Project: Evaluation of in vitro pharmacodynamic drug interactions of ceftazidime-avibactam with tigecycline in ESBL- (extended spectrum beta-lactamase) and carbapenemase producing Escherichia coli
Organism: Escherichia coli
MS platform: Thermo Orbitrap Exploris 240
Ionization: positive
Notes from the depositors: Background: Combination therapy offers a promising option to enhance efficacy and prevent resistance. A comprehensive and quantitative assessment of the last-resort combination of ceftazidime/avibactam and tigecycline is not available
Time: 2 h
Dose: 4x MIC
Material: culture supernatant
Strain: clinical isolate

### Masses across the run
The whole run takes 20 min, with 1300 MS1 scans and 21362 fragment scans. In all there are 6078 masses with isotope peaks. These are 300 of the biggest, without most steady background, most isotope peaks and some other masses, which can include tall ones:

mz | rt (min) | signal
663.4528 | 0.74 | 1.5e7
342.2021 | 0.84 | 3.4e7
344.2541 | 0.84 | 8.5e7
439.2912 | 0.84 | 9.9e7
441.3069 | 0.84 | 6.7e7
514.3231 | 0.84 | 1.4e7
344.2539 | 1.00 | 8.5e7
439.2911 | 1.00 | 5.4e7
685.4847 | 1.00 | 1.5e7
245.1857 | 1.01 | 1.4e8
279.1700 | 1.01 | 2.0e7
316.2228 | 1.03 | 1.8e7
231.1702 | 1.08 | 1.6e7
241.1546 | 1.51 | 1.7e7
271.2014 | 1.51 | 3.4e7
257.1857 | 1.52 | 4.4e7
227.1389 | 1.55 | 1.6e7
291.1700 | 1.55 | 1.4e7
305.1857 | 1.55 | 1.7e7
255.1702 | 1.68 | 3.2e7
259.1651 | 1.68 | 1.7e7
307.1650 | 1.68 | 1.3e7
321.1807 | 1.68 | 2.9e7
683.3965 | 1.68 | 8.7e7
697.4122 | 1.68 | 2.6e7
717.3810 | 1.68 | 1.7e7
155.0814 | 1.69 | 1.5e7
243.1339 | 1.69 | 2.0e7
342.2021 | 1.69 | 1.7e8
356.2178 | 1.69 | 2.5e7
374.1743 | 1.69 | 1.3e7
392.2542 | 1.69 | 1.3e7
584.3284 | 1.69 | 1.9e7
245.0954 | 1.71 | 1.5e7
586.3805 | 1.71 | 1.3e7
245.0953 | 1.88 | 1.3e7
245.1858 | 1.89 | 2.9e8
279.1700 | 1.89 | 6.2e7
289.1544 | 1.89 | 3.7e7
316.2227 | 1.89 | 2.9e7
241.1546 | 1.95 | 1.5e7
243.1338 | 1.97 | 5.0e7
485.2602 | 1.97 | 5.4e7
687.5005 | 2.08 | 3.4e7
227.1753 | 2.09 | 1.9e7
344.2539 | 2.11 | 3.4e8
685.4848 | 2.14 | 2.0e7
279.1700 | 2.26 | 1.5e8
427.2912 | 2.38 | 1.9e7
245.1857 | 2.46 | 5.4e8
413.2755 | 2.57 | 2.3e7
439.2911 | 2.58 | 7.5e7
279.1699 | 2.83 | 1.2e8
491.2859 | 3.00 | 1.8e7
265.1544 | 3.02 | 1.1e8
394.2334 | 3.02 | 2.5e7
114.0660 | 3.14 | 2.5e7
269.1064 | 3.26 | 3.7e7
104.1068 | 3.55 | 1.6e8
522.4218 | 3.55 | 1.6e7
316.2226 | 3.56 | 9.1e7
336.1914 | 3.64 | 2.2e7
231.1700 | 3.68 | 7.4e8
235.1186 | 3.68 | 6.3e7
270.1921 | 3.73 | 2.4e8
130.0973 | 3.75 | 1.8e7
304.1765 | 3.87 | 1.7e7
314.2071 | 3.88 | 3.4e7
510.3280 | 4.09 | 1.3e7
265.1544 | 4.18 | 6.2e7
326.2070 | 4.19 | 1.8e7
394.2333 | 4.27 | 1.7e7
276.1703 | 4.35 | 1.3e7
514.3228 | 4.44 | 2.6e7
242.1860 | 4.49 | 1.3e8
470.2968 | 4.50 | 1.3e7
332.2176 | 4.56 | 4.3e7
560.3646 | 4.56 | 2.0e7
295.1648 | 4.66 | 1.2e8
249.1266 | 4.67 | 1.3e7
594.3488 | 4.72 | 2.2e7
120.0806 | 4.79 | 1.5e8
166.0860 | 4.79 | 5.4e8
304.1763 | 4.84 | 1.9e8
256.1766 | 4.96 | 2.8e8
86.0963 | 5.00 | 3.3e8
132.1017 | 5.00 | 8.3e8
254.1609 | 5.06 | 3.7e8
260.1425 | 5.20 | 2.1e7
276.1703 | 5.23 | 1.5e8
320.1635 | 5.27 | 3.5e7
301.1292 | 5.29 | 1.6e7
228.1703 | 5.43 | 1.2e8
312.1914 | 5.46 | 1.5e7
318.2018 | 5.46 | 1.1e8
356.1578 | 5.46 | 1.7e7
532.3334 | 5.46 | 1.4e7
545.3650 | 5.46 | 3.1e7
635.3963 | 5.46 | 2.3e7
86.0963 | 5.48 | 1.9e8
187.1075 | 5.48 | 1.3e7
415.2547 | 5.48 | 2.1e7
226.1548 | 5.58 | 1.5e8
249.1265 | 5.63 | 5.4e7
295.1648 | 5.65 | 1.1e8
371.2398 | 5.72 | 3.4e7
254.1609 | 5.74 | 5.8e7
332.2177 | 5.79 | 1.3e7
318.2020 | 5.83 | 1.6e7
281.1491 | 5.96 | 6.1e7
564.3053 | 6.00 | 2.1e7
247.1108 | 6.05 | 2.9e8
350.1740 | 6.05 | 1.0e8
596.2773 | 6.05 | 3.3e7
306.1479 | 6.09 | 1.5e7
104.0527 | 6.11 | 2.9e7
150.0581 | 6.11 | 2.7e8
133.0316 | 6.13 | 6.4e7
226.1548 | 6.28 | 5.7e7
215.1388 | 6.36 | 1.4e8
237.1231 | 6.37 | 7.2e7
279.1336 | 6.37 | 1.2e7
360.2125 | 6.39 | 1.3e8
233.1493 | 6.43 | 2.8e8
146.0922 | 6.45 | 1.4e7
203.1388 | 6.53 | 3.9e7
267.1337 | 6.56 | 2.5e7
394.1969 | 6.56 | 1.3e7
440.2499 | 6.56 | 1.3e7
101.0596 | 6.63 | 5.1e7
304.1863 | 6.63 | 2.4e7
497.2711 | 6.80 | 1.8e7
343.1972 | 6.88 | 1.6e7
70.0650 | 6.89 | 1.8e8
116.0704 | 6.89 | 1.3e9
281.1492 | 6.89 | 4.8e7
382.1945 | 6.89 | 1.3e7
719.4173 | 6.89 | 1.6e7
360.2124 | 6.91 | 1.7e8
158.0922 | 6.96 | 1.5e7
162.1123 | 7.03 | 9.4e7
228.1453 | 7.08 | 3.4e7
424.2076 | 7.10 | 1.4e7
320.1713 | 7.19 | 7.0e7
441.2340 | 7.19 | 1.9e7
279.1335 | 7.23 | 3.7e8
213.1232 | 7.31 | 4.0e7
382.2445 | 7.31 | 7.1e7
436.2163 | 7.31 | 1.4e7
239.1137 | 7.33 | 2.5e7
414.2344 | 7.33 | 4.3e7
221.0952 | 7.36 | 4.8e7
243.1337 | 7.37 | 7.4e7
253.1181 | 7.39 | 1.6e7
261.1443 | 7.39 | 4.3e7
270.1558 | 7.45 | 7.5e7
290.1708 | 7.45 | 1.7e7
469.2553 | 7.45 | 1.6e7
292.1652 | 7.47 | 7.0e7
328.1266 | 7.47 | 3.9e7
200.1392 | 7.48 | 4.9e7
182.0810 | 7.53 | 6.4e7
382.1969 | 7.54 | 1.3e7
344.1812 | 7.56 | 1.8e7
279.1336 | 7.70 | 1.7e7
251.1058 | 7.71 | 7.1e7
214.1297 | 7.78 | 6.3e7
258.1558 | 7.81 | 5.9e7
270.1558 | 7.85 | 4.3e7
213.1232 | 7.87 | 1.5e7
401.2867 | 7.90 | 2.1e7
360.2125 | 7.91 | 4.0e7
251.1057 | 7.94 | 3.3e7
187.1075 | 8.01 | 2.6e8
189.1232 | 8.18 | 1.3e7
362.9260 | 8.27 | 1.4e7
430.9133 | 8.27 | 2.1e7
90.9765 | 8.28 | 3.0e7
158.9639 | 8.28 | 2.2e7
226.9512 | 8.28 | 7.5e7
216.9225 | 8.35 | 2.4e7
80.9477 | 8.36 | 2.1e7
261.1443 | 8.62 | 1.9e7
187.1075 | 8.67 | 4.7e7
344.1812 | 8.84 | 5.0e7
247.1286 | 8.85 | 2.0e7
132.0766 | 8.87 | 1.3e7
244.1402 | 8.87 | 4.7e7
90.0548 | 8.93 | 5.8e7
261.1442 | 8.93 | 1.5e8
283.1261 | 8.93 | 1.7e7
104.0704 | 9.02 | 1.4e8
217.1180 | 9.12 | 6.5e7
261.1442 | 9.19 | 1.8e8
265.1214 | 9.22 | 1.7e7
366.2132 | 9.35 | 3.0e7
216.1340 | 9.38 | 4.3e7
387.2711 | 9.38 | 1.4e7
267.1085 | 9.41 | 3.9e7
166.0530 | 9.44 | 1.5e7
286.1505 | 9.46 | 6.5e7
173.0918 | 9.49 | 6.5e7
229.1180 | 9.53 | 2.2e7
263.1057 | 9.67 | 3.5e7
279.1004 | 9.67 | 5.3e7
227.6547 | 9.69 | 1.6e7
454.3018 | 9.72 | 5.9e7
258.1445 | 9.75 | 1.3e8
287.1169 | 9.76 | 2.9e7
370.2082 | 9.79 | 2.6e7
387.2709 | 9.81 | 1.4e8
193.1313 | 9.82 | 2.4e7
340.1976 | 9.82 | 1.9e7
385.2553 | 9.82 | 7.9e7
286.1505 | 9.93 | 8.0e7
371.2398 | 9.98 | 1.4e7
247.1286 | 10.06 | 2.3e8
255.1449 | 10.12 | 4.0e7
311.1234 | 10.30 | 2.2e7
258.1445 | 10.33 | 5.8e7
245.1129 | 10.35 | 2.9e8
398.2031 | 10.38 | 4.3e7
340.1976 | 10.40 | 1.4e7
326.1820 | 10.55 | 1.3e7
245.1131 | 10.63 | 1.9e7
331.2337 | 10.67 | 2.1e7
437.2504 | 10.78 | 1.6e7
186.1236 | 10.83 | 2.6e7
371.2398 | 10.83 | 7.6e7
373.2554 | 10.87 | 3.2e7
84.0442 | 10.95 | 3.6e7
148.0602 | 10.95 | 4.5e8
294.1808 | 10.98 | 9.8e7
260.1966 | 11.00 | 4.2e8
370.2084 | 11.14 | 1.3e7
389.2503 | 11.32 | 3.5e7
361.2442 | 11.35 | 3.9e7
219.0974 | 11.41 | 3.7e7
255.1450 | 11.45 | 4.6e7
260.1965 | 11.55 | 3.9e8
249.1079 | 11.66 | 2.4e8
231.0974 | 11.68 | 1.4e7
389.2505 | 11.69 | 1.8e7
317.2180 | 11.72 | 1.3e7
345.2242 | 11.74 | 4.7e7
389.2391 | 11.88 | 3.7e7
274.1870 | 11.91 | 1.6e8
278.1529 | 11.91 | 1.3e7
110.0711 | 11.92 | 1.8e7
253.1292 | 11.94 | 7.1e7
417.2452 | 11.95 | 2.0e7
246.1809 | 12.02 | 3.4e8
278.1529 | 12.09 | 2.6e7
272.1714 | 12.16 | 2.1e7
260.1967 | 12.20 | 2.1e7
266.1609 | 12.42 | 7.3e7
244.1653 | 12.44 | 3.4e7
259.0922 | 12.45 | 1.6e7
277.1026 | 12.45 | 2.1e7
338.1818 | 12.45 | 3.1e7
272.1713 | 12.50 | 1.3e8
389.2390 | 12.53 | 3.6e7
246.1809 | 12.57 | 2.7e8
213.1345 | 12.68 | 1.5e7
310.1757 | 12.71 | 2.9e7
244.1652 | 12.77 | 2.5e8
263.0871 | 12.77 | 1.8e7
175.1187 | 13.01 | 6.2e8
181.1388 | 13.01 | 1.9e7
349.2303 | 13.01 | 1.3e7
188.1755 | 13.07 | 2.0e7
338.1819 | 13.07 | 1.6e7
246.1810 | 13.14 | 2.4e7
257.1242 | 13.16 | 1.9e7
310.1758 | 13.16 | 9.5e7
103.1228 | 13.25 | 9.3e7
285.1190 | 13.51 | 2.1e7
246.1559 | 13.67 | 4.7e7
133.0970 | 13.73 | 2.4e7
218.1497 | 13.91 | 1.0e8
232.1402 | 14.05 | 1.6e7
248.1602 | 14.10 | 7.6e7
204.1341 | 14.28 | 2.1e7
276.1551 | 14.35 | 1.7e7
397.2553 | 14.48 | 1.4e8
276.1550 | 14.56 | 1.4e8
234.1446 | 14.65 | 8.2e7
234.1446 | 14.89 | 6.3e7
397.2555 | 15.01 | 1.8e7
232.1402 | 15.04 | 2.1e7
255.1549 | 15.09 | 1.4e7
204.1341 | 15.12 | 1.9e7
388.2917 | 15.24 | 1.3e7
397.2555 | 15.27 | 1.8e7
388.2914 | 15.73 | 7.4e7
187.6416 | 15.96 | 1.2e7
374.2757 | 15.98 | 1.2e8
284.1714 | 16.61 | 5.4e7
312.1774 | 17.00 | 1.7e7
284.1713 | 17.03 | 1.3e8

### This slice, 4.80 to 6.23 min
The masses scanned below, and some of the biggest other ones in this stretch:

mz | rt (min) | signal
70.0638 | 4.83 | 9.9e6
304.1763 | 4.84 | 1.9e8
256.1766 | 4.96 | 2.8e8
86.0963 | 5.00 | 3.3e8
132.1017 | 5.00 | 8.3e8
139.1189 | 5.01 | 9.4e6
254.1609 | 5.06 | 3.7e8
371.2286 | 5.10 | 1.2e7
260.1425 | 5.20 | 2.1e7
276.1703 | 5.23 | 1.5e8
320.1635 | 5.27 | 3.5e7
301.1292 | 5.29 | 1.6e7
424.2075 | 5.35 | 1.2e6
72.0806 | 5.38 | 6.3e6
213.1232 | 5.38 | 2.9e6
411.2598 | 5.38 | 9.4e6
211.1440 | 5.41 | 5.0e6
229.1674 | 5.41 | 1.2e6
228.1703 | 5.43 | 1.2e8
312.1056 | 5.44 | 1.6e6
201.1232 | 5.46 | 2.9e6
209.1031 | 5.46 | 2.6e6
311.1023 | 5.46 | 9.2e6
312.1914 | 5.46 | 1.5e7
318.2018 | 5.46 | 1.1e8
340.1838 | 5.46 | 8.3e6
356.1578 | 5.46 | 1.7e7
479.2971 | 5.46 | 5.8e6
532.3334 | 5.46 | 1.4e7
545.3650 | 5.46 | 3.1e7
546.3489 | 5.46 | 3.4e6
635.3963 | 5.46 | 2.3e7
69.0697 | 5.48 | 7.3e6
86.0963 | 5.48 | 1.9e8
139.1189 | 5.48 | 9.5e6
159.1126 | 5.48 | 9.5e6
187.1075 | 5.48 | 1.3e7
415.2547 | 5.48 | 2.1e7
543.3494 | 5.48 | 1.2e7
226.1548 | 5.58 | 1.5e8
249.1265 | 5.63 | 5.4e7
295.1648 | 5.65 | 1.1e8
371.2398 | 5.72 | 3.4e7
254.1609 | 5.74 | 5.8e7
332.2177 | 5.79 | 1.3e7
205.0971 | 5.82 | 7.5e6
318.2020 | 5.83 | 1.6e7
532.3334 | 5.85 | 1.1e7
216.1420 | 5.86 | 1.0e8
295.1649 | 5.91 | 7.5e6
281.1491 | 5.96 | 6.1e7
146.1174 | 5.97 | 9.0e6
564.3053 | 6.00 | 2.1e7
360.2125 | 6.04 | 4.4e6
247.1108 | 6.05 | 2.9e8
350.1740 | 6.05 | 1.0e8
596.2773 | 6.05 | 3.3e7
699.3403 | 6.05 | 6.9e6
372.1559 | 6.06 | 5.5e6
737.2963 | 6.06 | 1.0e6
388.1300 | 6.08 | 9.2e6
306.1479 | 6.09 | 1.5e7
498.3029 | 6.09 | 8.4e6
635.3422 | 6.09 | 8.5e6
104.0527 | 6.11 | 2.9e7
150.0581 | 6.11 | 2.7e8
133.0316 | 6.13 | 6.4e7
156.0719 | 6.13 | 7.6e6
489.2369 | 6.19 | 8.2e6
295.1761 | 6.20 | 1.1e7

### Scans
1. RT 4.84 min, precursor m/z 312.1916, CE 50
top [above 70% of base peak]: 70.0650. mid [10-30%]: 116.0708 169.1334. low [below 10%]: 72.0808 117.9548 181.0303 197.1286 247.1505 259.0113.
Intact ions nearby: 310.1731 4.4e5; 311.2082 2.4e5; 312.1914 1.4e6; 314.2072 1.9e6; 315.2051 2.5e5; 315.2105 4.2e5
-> Tentatively Pro-Val-Pro, CC(C)C(NC(=O)C1CCCN1)C(=O)N1CCCC1C(=O)O or a related isomer (C15H25N3O4, [M+H]+).
Annotated peaks:
  70.0650 C4H8N+
  72.0808 C4H10N+
  116.0708 C5H10NO2+ (loss of C10H16N2O2)
  169.1334 C9H17N2O+ (loss of C6H9NO3)

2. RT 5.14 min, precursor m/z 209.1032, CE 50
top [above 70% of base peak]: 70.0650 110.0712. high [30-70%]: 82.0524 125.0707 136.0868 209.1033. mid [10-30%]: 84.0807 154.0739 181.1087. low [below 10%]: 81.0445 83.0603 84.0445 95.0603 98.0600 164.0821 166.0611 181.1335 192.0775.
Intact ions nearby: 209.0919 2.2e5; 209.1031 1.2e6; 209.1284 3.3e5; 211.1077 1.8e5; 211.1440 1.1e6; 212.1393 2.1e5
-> Composition C9H13N4O2+; not identified further. Likely class: Carboxylic acids and derivatives.
Annotated peaks:
  70.0650 C4H8N+ (loss of C5H5N3O2)
  81.0445 C4H5N2+ (loss of C5H8N2O2)
  83.0603 C4H7N2+ (loss of C5H6N2O2)
  84.0445 C4H6NO+ (loss of C5H7N3O)
  84.0807 C5H10N+ (loss of C4H3N3O2)
  95.0603 C5H7N2+ (loss of C4H6N2O2)
  98.0600 C5H8NO+ (loss of C4H5N3O)
  110.0712 C5H8N3+ (loss of C4H5NO2)
  125.0707 C6H9N2O+ (loss of C3H4N2O)
  136.0868 C7H10N3+ (loss of C2H3NO2)
  154.0739 C7H10N2O2+•
  164.0821 C8H10N3O+ (loss of CH3NO)
  166.0611 C7H8N3O2+ (loss of C2H5N)
  181.1087 C8H13N4O+ (loss of CO)
  192.0775 C9H10N3O2+ (loss of NH3)
  209.1033 C9H13N4O2+ precursor

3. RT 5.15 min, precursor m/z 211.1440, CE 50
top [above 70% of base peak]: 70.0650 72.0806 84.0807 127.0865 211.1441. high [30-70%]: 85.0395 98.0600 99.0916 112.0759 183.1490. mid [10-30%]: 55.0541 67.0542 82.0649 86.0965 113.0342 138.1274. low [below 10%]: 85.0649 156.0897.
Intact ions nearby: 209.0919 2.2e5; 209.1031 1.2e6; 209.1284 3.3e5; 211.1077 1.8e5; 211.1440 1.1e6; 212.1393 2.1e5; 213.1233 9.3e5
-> Ion C11H19N2O2+, likely [M+H]+ of C11H18N2O2; structure open. Likely class: Carboxylic acids and derivatives.
Annotated peaks:
  55.0541 C4H7+ (loss of C7H12N2O2)
  67.0542 C5H7+ (loss of C6H12N2O2)
  70.0650 C4H8N+ (loss of C7H11NO2)
  72.0806 C4H10N+ (loss of C7H9NO2)
  82.0649 C5H8N+ (loss of C6H11NO2)
  84.0807 C5H10N+ (loss of C6H9NO2)
  85.0395 C3H5N2O+ (loss of C8H14O)
  85.0649 C5H9O+ (loss of C6H10N2O)
  86.0965 C5H12N+ (loss of C6H7NO2)
  98.0600 C5H8NO+ (loss of C6H11NO)
  99.0916 C5H11N2+ (loss of C6H8O2)
  112.0759 C6H10NO+ (loss of C5H9NO)
  113.0342 C4H5N2O2+ (loss of C7H14)
  127.0865 C6H11N2O+ (loss of C5H8O)
  138.1274 C9H16N+ (loss of C2H3NO2)
  183.1490 C10H19N2O+ (loss of CO)
  211.1441 C11H19N2O2+ precursor

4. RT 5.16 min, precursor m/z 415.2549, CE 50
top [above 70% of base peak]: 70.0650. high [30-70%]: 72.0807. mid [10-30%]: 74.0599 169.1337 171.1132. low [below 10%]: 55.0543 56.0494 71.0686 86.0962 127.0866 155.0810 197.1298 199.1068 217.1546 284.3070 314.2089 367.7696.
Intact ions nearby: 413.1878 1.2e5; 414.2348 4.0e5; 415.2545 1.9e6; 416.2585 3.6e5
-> Ion C19H35N4O6+, likely [M+H]+ of C19H34N4O6; structure open. Likely class: Polypeptides.
Annotated peaks:
  70.0650 C4H8N+
  72.0807 C4H10N+
  74.0599 C3H8NO+
  169.1337 C9H17N2O+
  171.1132 C8H15N2O2+
  199.1068 C9H15N2O3+
Structure candidates for C19H34N4O6 [M+H]+, most likely first:
  CC(C)C(NC(=O)C(NC(=O)C1CCCN1C(=O)C(N)C(C)O)C(C)C)C(=O)O (in silico) (0.21)
  other (0.79)

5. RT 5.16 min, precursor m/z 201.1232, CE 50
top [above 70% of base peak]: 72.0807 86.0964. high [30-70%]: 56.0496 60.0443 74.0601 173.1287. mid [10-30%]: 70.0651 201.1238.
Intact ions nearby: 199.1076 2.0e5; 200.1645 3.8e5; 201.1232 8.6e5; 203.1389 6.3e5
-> Composition C9H17N2O3+; not identified further.
Annotated peaks:
  56.0496 C3H6N+ (loss of C6H11NO3)
  60.0443 C2H6NO+ (loss of C7H11NO2)
  70.0651 C4H8N+ (loss of C5H9NO3)
  72.0807 C4H10N+ (loss of C5H7NO3)
  74.0601 C3H8NO+ (loss of C6H9NO2)
  86.0964 C5H12N+ (loss of C4H5NO3)
  173.1287 C8H17N2O2+ (loss of CO)
  201.1238 C9H17N2O3+ precursor

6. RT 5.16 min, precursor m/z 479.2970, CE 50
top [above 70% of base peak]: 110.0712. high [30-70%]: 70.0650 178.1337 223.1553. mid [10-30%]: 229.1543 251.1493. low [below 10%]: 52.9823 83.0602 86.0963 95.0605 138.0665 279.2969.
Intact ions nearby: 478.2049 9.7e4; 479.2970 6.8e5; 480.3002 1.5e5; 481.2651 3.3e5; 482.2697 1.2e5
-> Ion C23H39N6O5+, likely [M+H]+ of C23H38N6O5; structure open. Likely class: Polypeptides.
Annotated peaks:
  70.0650 C4H8N+
  83.0602 C4H7N2+
  86.0963 C5H12N+
  95.0605 C5H7N2+
  110.0712 C5H8N3+
  138.0665 C6H8N3O+
  178.1337 C10H16N3+
  223.1553 C11H19N4O+
  229.1543 C11H21N2O3+
  251.1493 C12H19N4O2+
Structure candidates for C23H38N6O5 [M+H]+, most likely first:
  CC(C)CC(NC(=O)C1CCCN1C(=O)C(CC(C)C)NC(=O)C(N)Cc1cnc[nH]1)C(=O)O (in silico) (0.08)
  CCC(C)C(NC(=O)C1CCCN1C(=O)C(NC(=O)C(N)Cc1cnc[nH]1)C(C)CC)C(=O)O (in silico) (0.03)
  CCC(C)C(NC(=O)C1CCCN1C(=O)C(CC(C)C)NC(=O)C(N)Cc1cnc[nH]1)C(=O)O (in silico) (0.03)
  CCC(C)C(NC(=O)C(N)Cc1cnc[nH]1)C(=O)N1CCCC1C(=O)NC(CC(C)C)C(=O)O (in silico) (0.03)
  other (0.83)

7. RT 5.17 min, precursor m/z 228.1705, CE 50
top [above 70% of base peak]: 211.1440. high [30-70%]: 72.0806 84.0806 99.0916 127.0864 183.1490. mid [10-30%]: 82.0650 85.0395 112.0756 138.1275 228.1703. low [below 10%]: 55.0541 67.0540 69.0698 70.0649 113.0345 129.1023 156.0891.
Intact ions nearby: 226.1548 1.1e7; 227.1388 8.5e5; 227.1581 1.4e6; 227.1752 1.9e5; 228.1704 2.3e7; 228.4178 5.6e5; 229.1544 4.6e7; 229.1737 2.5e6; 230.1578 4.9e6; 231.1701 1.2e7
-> Composition C11H22N3O2+; not identified further.
Annotated peaks:
  55.0541 C4H7+ (loss of C7H15N3O2)
  67.0540 C5H7+ (loss of C6H15N3O2)
  70.0649 C4H8N+ (loss of C7H14N2O2)
  72.0806 C4H10N+ (loss of C7H12N2O2)
  82.0650 C5H8N+ (loss of C6H14N2O2)
  84.0806 C5H10N+ (loss of C6H12N2O2)
  85.0395 C3H5N2O+ (loss of C8H17NO)
  99.0916 C5H11N2+ (loss of C6H11NO2)
  112.0756 C6H10NO+ (loss of C5H12N2O)
  113.0345 C4H5N2O2+ (loss of C7H17N)
  127.0864 C6H11N2O+ (loss of C5H11NO)
  129.1023 C6H13N2O+ (loss of C5H9NO)
  138.1275 C9H16N+ (loss of C2H6N2O2)
  183.1490 C10H19N2O+ (loss of CH3NO)
  211.1440 C11H19N2O2+ (loss of NH3)
  228.1703 C11H22N3O2+ precursor
Structure candidates for C11H21N3O2 [M+H]+, most likely first:
  3-(4-aminobutyl)-6-propan-2-ylpiperazine-2,5-dione, CC(C)C1NC(=O)C(CCCCN)NC1=O (in silico) (0.10)
  other (0.90)

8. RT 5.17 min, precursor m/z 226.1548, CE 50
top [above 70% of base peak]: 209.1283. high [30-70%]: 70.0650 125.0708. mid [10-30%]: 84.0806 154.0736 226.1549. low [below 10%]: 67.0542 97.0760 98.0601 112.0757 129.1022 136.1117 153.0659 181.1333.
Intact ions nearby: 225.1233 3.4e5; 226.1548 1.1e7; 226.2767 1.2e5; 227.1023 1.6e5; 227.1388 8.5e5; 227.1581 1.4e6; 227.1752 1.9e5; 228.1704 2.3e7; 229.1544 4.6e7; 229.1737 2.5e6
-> Ion C11H20N3O2+, likely [M+H]+ of C11H19N3O2; structure open.
Annotated peaks:
  70.0650 C4H8N+ (loss of C7H12N2O2)
  84.0806 C5H10N+ (loss of C6H10N2O2)
  112.0757 C6H10NO+ (loss of C5H10N2O)
  125.0708 C6H9N2O+ (loss of C5H11NO)
  153.0659 C7H9N2O2+ (loss of C4H11N)
  154.0736 C7H10N2O2+•
  181.1333 C10H17N2O+ (loss of CH3NO)
  209.1283 C11H17N2O2+ (loss of NH3)
  226.1549 C11H20N3O2+ precursor

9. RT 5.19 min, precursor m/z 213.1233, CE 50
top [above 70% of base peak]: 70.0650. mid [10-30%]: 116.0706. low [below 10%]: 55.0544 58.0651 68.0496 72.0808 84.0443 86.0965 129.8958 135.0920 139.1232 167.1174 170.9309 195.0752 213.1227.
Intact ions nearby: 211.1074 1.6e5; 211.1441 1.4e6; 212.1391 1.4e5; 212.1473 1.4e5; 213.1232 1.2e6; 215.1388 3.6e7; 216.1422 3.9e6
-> Composition C10H17N2O3+; not identified further. Likely class: Carboxylic acids and derivatives. May be an in-source fragment.
Annotated peaks:
  70.0650 C4H8N+ (loss of C6H9NO3)
  72.0808 C4H10N+ (loss of C6H7NO3)
  86.0965 C5H12N+ (loss of C5H5NO3)
  116.0706 C5H10NO2+ (loss of C5H7NO)
  213.1227 C10H17N2O3+ precursor

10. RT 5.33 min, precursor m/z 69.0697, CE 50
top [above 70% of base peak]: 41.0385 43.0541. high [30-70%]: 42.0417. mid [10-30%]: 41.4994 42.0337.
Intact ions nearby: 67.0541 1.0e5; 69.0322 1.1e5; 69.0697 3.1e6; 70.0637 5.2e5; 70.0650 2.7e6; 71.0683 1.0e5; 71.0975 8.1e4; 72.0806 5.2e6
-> Ion formula probably C5H9+.
Annotated peaks:
  41.0385 C3H5+ (loss of C2H4)
  43.0541 C3H7+ (loss of C2H2)

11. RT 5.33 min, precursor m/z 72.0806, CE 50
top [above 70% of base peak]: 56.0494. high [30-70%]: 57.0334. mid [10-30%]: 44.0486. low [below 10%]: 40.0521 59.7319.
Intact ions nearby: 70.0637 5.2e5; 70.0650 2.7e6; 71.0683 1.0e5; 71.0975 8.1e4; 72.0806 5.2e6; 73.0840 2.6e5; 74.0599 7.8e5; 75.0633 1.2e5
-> Ion C4H10N+, likely [M+H]+ of C4H9N; structure open.
Annotated peaks:
  44.0486 C2H6N+ (loss of C2H4)
  56.0494 C3H6N+ (loss of CH4)

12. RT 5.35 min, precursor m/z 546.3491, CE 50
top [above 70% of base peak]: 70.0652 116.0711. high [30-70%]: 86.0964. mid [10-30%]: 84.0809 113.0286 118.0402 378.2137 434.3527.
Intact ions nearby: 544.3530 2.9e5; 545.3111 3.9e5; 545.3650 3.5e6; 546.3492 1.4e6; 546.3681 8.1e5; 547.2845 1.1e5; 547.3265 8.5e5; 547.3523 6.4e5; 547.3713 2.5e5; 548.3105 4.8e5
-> Fragments with one fitting formula: 118.0402 C6H4N3+, 86.0964 C5H12N+, 84.0809 C5H10N+, 70.0652 C4H8N+.

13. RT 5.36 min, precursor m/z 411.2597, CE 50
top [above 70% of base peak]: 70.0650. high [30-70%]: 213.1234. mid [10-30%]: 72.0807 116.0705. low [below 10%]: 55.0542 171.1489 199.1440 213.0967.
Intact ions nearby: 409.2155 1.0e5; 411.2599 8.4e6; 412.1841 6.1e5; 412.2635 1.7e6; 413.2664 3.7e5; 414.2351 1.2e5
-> Tentatively CC(C)C(N)C(=O)NC(C(=O)N1CCCC1C(=O)N1CCCC1C(=O)O)C(C)C or a related isomer (C20H34N4O5, [M+H]+). Likely class: Polypeptides.
Annotated peaks:
  70.0650 C4H8N+
  72.0807 C4H10N+
  116.0705 C5H10NO2+
  171.1489 C9H19N2O+
  213.1234 C10H17N2O3+ (loss of C10H18N2O2)

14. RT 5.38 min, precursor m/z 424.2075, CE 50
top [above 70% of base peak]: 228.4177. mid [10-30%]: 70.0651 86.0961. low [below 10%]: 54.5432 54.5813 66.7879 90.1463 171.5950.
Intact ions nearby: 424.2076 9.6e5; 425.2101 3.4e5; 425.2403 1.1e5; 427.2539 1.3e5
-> Ion formula probably C20H30N3O7+. Some main peaks are unassigned, so the spectrum may be mixed.

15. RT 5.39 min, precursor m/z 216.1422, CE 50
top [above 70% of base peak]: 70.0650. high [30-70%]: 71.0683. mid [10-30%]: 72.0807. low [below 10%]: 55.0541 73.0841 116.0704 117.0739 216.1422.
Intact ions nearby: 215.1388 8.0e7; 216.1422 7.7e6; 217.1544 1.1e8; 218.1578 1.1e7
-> Likely H-Pro-Val-OH, CC(C)C(NC(=O)C1CCCN1)C(=O)O or a close isomer (C10H18N2O3, [M+H]+). Likely class: Carboxylic acids and derivatives. The selected precursor is its M+1 isotope peak.

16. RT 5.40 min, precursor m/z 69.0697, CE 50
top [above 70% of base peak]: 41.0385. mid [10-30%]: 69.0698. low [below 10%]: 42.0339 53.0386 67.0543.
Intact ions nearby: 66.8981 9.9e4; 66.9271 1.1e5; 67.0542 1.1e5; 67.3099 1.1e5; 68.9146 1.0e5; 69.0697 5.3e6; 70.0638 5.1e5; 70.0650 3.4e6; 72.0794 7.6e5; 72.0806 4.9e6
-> Composition C5H9+; not identified further. May be an in-source fragment.
Annotated peaks:
  41.0385 C3H5+ (loss of C2H4)
  69.0698 C5H9+ precursor

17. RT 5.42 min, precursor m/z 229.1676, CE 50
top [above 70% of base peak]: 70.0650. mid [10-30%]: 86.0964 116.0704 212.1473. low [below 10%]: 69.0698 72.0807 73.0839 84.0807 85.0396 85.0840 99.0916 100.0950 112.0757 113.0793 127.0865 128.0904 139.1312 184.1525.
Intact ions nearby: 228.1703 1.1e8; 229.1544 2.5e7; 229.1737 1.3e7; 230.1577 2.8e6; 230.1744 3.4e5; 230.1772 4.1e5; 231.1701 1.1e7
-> Fragments with one fitting formula: 127.0865 C6H11N2O+, 116.0704 C5H10NO2+, 86.0964 C5H12N+, 84.0807 C5H10N+, 72.0807 C4H10N+, 70.0650 C4H8N+. The spectrum may be mixed.

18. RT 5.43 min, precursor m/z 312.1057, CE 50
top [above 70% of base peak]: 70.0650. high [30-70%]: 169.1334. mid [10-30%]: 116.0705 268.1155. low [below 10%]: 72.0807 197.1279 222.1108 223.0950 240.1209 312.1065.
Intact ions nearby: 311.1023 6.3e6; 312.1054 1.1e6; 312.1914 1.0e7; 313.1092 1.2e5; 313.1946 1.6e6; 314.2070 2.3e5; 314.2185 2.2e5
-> Composition C17H15N2O4+; not identified further. The selected precursor is its M+1 isotope peak. The spectrum may be mixed.

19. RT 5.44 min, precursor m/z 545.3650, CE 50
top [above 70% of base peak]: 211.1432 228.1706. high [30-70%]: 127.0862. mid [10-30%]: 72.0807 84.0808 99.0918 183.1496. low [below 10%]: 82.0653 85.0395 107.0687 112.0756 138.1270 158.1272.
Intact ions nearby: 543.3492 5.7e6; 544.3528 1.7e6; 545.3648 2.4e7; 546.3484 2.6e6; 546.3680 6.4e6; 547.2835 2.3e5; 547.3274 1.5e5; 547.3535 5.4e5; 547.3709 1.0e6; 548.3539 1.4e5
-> Fragments with one fitting formula: 127.0862 C6H11N2O+, 112.0756 C6H10NO+, 99.0918 C5H11N2+, 85.0395 C3H5N2O+, 84.0808 C5H10N+, 82.0653 C5H8N+, 72.0807 C4H10N+. Ranked ion formulas (unconfirmed): C25H49N6O7+ 0.09.

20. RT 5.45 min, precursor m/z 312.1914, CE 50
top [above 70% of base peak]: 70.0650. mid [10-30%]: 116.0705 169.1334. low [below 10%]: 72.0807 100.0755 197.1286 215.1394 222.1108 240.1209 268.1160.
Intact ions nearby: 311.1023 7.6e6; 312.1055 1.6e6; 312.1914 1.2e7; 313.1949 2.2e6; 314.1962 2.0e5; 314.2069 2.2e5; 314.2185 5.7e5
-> Tentatively Pro-Val-Pro, CC(C)C(NC(=O)C1CCCN1)C(=O)N1CCCC1C(=O)O or a related isomer (C15H25N3O4, [M+H]+).
Annotated peaks:
  70.0650 C4H8N+
  72.0807 C4H10N+
  116.0705 C5H10NO2+ (loss of C10H16N2O2)
  169.1334 C9H17N2O+ (loss of C6H9NO3)

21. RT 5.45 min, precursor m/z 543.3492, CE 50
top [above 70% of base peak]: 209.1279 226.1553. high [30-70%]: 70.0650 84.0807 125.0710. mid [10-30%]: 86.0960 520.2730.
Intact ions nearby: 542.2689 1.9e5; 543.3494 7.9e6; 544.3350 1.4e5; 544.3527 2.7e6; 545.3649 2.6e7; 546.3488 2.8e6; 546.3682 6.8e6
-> Fragments with one fitting formula: 125.0710 C6H9N2O+, 86.0960 C5H12N+, 84.0807 C5H10N+, 70.0650 C4H8N+.

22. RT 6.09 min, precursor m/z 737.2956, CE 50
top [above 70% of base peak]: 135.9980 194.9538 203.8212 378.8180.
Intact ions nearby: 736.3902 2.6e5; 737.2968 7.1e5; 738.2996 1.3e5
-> Ion formula probably C28H54KN6O10S2+. This ion alone may not settle the call.

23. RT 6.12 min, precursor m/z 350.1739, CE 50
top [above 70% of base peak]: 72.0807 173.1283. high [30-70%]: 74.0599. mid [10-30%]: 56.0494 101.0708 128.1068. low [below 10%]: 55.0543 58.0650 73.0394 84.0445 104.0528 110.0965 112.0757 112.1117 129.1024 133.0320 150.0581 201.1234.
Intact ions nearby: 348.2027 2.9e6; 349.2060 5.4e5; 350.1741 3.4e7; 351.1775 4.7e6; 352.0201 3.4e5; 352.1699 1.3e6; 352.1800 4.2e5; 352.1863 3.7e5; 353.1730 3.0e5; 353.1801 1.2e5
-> Tentatively Thr-Val-Met, CSCCC(NC(=O)C(NC(=O)C(N)C(C)O)C(C)C)C(=O)O or a related isomer (C14H27N3O5S, [M+H]+). Likely class: Carboxylic acids and derivatives.
Annotated peaks:
  55.0543 C4H7+
  56.0494 C3H6N+
  58.0650 C3H8N+
  72.0807 C4H10N+
  74.0599 C3H8NO+
  84.0445 C4H6NO+
  101.0708 C4H9N2O+
  104.0528 C4H10NS+
  110.0965 C7H12N+
  128.1068 C7H14NO+
  129.1024 C6H13N2O+
  133.0320 C5H9O2S+
  150.0581 C5H12NO2S+
  173.1283 C8H17N2O2+ (loss of C6H11NO3S)
  201.1234 C9H17N2O3+ (loss of C5H11NO2S)

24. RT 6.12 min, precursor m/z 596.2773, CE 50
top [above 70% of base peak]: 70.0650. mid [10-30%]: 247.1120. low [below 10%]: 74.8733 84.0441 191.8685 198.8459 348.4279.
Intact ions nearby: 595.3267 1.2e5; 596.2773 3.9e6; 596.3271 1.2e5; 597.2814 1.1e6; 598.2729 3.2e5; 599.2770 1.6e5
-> Fragments with one fitting formula: 84.0441 C4H6NO+, 70.0650 C4H8N+. Ranked ion formulas (unconfirmed): C33H43NO7P+ 0.26.

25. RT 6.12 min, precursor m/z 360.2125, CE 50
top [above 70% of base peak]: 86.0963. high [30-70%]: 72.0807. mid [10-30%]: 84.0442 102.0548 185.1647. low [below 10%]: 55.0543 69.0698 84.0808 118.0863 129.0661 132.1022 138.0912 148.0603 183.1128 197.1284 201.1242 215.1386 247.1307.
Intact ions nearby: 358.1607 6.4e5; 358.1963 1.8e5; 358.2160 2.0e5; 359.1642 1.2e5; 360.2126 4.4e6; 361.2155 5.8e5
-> Tentatively Glu-Val-Leu, CC(C)CC(NC(=O)C(NC(=O)C(N)CCC(=O)O)C(C)C)C(=O)O or a related isomer (C16H29N3O6, [M+H]+). Likely class: Polypeptides.
Annotated peaks:
  55.0543 C4H7+
  69.0698 C5H9+
  72.0807 C4H10N+
  84.0442 C4H6NO+
  86.0963 C5H12N+
  102.0548 C4H8NO2+
  118.0863 C5H12NO2+
  129.0661 C5H9N2O2+
  132.1022 C6H14NO2+
  183.1128 C9H15N2O2+ (loss of C7H15NO4)
  185.1647 C10H21N2O+ (loss of C6H9NO5)
  197.1284 C10H17N2O2+ (loss of C6H13NO4)
  201.1242 C9H17N2O3+ (loss of C7H13NO3)
  215.1386 C10H19N2O3+ (loss of C6H11NO3)

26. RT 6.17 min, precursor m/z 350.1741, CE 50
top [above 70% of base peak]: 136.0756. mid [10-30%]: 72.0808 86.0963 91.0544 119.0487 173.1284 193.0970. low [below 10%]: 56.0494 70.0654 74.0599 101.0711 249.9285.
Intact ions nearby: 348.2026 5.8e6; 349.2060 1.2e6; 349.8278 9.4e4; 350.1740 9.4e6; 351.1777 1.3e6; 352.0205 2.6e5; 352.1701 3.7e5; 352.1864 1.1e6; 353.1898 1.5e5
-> Tentatively Thr-Val-Met, CSCCC(NC(=O)C(NC(=O)C(N)C(C)O)C(C)C)C(=O)O or a related isomer (C14H27N3O5S, [M+H]+). Likely class: Carboxylic acids and derivatives. A better scan would help confirm this.
Annotated peaks:
  56.0494 C3H6N+
  72.0808 C4H10N+
  74.0599 C3H8NO+
  86.0963 C5H12N+
  91.0544 C7H7+
  101.0711 C4H9N2O+
  119.0487 C8H7O+
  136.0756 C8H10NO+
  173.1284 C8H17N2O2+ (loss of C6H11NO3S)

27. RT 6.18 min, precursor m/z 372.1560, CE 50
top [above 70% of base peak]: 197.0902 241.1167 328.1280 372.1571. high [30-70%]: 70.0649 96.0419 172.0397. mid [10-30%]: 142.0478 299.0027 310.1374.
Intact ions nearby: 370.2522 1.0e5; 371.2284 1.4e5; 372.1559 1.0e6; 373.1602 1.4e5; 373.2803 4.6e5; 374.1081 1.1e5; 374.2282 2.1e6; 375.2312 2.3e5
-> Elutes with scan 23, and together they fit one molecule, C14H27N3O5S, as [M+H]+ there and [M+Na]+ here. Tentatively Thr-Val-Met, CSCCC(NC(=O)C(NC(=O)C(N)C(C)O)C(C)C)C(=O)O or a related isomer (C14H27N3O5S, [M+Na]+).
Annotated peaks:
  70.0649 C4H8N+
  96.0419 C3H7NNaO+
  142.0478 C4H9NNaO3+
  197.0902 C7H14N2NaO3+ (loss of C7H13NO2S)
  241.1167 C9H18N2NaO4+ (loss of C5H9NOS)
  310.1374 C12H21N3NaO5+ (loss of C2H6S)
  372.1571 C14H27N3NaO5S+ precursor

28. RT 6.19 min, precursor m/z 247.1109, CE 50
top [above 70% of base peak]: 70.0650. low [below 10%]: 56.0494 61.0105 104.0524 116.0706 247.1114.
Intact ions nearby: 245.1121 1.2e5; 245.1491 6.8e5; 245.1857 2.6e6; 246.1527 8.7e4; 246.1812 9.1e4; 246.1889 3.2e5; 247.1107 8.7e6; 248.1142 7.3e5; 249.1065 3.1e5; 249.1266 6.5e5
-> Likely Methionylproline, CSCCC(N)C(=O)N1CCCC1C(=O)O or a close isomer (C10H18N2O3S, [M+H]+). Likely class: Carboxylic acids and derivatives.
Annotated peaks:
  70.0650 C4H8N+ (loss of C6H11NO3S)
  247.1114 C10H19N2O3S+ precursor

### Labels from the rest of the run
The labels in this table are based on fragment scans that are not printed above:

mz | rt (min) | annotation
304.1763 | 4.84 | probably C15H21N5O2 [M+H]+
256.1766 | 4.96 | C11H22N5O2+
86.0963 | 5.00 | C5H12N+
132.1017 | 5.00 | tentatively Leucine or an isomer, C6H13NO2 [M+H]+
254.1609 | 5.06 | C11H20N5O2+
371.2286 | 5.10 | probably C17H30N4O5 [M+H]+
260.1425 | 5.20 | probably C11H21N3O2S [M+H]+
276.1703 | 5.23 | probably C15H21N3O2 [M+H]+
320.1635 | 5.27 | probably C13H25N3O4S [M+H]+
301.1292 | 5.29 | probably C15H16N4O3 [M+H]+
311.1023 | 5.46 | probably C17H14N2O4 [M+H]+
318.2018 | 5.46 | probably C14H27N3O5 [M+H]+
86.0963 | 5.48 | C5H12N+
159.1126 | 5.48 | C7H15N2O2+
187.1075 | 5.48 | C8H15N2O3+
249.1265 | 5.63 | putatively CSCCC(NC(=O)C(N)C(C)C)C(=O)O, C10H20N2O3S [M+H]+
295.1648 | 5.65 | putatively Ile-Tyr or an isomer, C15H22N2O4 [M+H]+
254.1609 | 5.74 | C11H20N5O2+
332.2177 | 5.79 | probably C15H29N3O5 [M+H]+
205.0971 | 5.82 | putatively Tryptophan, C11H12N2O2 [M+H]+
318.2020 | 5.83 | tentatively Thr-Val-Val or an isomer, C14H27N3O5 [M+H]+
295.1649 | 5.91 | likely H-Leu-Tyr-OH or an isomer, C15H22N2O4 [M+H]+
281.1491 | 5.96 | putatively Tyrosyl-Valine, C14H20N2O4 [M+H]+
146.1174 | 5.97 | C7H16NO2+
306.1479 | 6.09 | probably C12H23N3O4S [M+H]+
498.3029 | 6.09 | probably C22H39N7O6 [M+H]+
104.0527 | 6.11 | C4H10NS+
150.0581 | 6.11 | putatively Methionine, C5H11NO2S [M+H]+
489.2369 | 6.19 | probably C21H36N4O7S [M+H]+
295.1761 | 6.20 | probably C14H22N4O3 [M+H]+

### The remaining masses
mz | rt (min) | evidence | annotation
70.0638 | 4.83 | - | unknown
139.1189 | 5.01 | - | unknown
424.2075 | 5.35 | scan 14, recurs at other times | tentatively C20H30N3O7+ (the spectrum may be mixed) (perhaps background, or a peak's tail)
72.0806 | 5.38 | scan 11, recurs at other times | probably C4H9N [M+H]+ (perhaps background, or a peak's tail)
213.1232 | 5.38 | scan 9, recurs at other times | C10H17N2O3+ (perhaps background, or a peak's tail)
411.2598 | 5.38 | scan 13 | tentatively CC(C)C(N)C(=O)NC(C(=O)N1CCCC1C(=O)N1CCCC1C(=O)O)C(C)C or an isomer, C20H34N4O5 [M+H]+
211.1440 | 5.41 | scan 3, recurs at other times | probably C11H18N2O2 [M+H]+ (perhaps background, or a peak's tail)
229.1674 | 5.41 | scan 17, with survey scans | probably an isotope peak of 228.1703
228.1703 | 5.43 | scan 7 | C11H22N3O2+
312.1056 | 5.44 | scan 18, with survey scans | probably an isotope peak of 311.1023
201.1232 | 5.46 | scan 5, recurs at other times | C9H17N2O3+ (perhaps background, or a peak's tail)
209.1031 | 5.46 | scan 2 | C9H13N4O2+
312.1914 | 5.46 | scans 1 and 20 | tentatively Pro-Val-Pro or an isomer, C15H25N3O4 [M+H]+
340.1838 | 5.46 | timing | probably [M+Na]+ of the molecule that gives 318.2018 (C14H27N3O5)
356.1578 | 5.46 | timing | probably [M+K]+ of the molecule that gives 318.2018 (C14H27N3O5)
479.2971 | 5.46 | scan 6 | probably C23H38N6O5 [M+H]+
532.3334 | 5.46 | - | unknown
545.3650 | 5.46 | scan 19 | unknown
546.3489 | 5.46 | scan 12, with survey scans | probably an isotope peak of 543.3494
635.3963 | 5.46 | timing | probably [2M+H]+ of the molecule that gives 318.2018 (C14H27N3O5)
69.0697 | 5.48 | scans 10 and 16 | tentatively C5H9+
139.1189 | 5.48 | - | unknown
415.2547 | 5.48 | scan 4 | probably C19H34N4O6 [M+H]+
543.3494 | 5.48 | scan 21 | unknown
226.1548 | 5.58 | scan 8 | probably C11H19N3O2 [M+H]+
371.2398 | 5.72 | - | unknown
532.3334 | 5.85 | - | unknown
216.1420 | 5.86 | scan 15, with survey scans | probably an isotope peak of 215.1387
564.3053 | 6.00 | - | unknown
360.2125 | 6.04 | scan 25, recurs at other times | tentatively Glu-Val-Leu or an isomer, C16H29N3O6 [M+H]+ (perhaps background, or a peak's tail)
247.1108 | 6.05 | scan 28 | likely Methionylproline or an isomer, C10H18N2O3S [M+H]+
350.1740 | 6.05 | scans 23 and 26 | tentatively Thr-Val-Met or an isomer, C14H27N3O5S [M+H]+
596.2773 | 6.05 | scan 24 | unknown
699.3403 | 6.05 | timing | probably [2M+H]+ of the molecule that gives 350.1740 (tentatively Thr-Val-Met or an isomer)
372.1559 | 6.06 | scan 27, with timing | probably [M+Na]+ of the molecule that gives 350.1740 (tentatively Thr-Val-Met or an isomer)
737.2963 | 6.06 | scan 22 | tentatively C28H54KN6O10S2+
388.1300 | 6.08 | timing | probably [M+K]+ of the molecule that gives 350.1740 (tentatively Thr-Val-Met or an isomer)
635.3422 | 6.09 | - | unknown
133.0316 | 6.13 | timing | probably [M+H-NH3]+ of the molecule that gives 150.0581 (putatively Methionine)
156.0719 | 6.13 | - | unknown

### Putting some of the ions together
- At 5.46 min, 4 masses probably come from one molecule, C14H27N3O5: 318.2018 [M+H]+, 340.1838 [M+Na]+, 356.1578 [M+K]+ and 635.3963 [2M+H]+.
- At 6.05 min, 4 masses probably come from one molecule, tentatively Thr-Val-Met or an isomer (C14H27N3O5S): 350.1740 [M+H]+, 372.1559 [M+Na]+, 388.1300 [M+K]+ and 699.3403 [2M+H]+.
- At 6.11 min, 2 masses probably come from one molecule, putatively Methionine (C5H11NO2S): 150.0581 [M+H]+ and 133.0316 [M+H-NH3]+.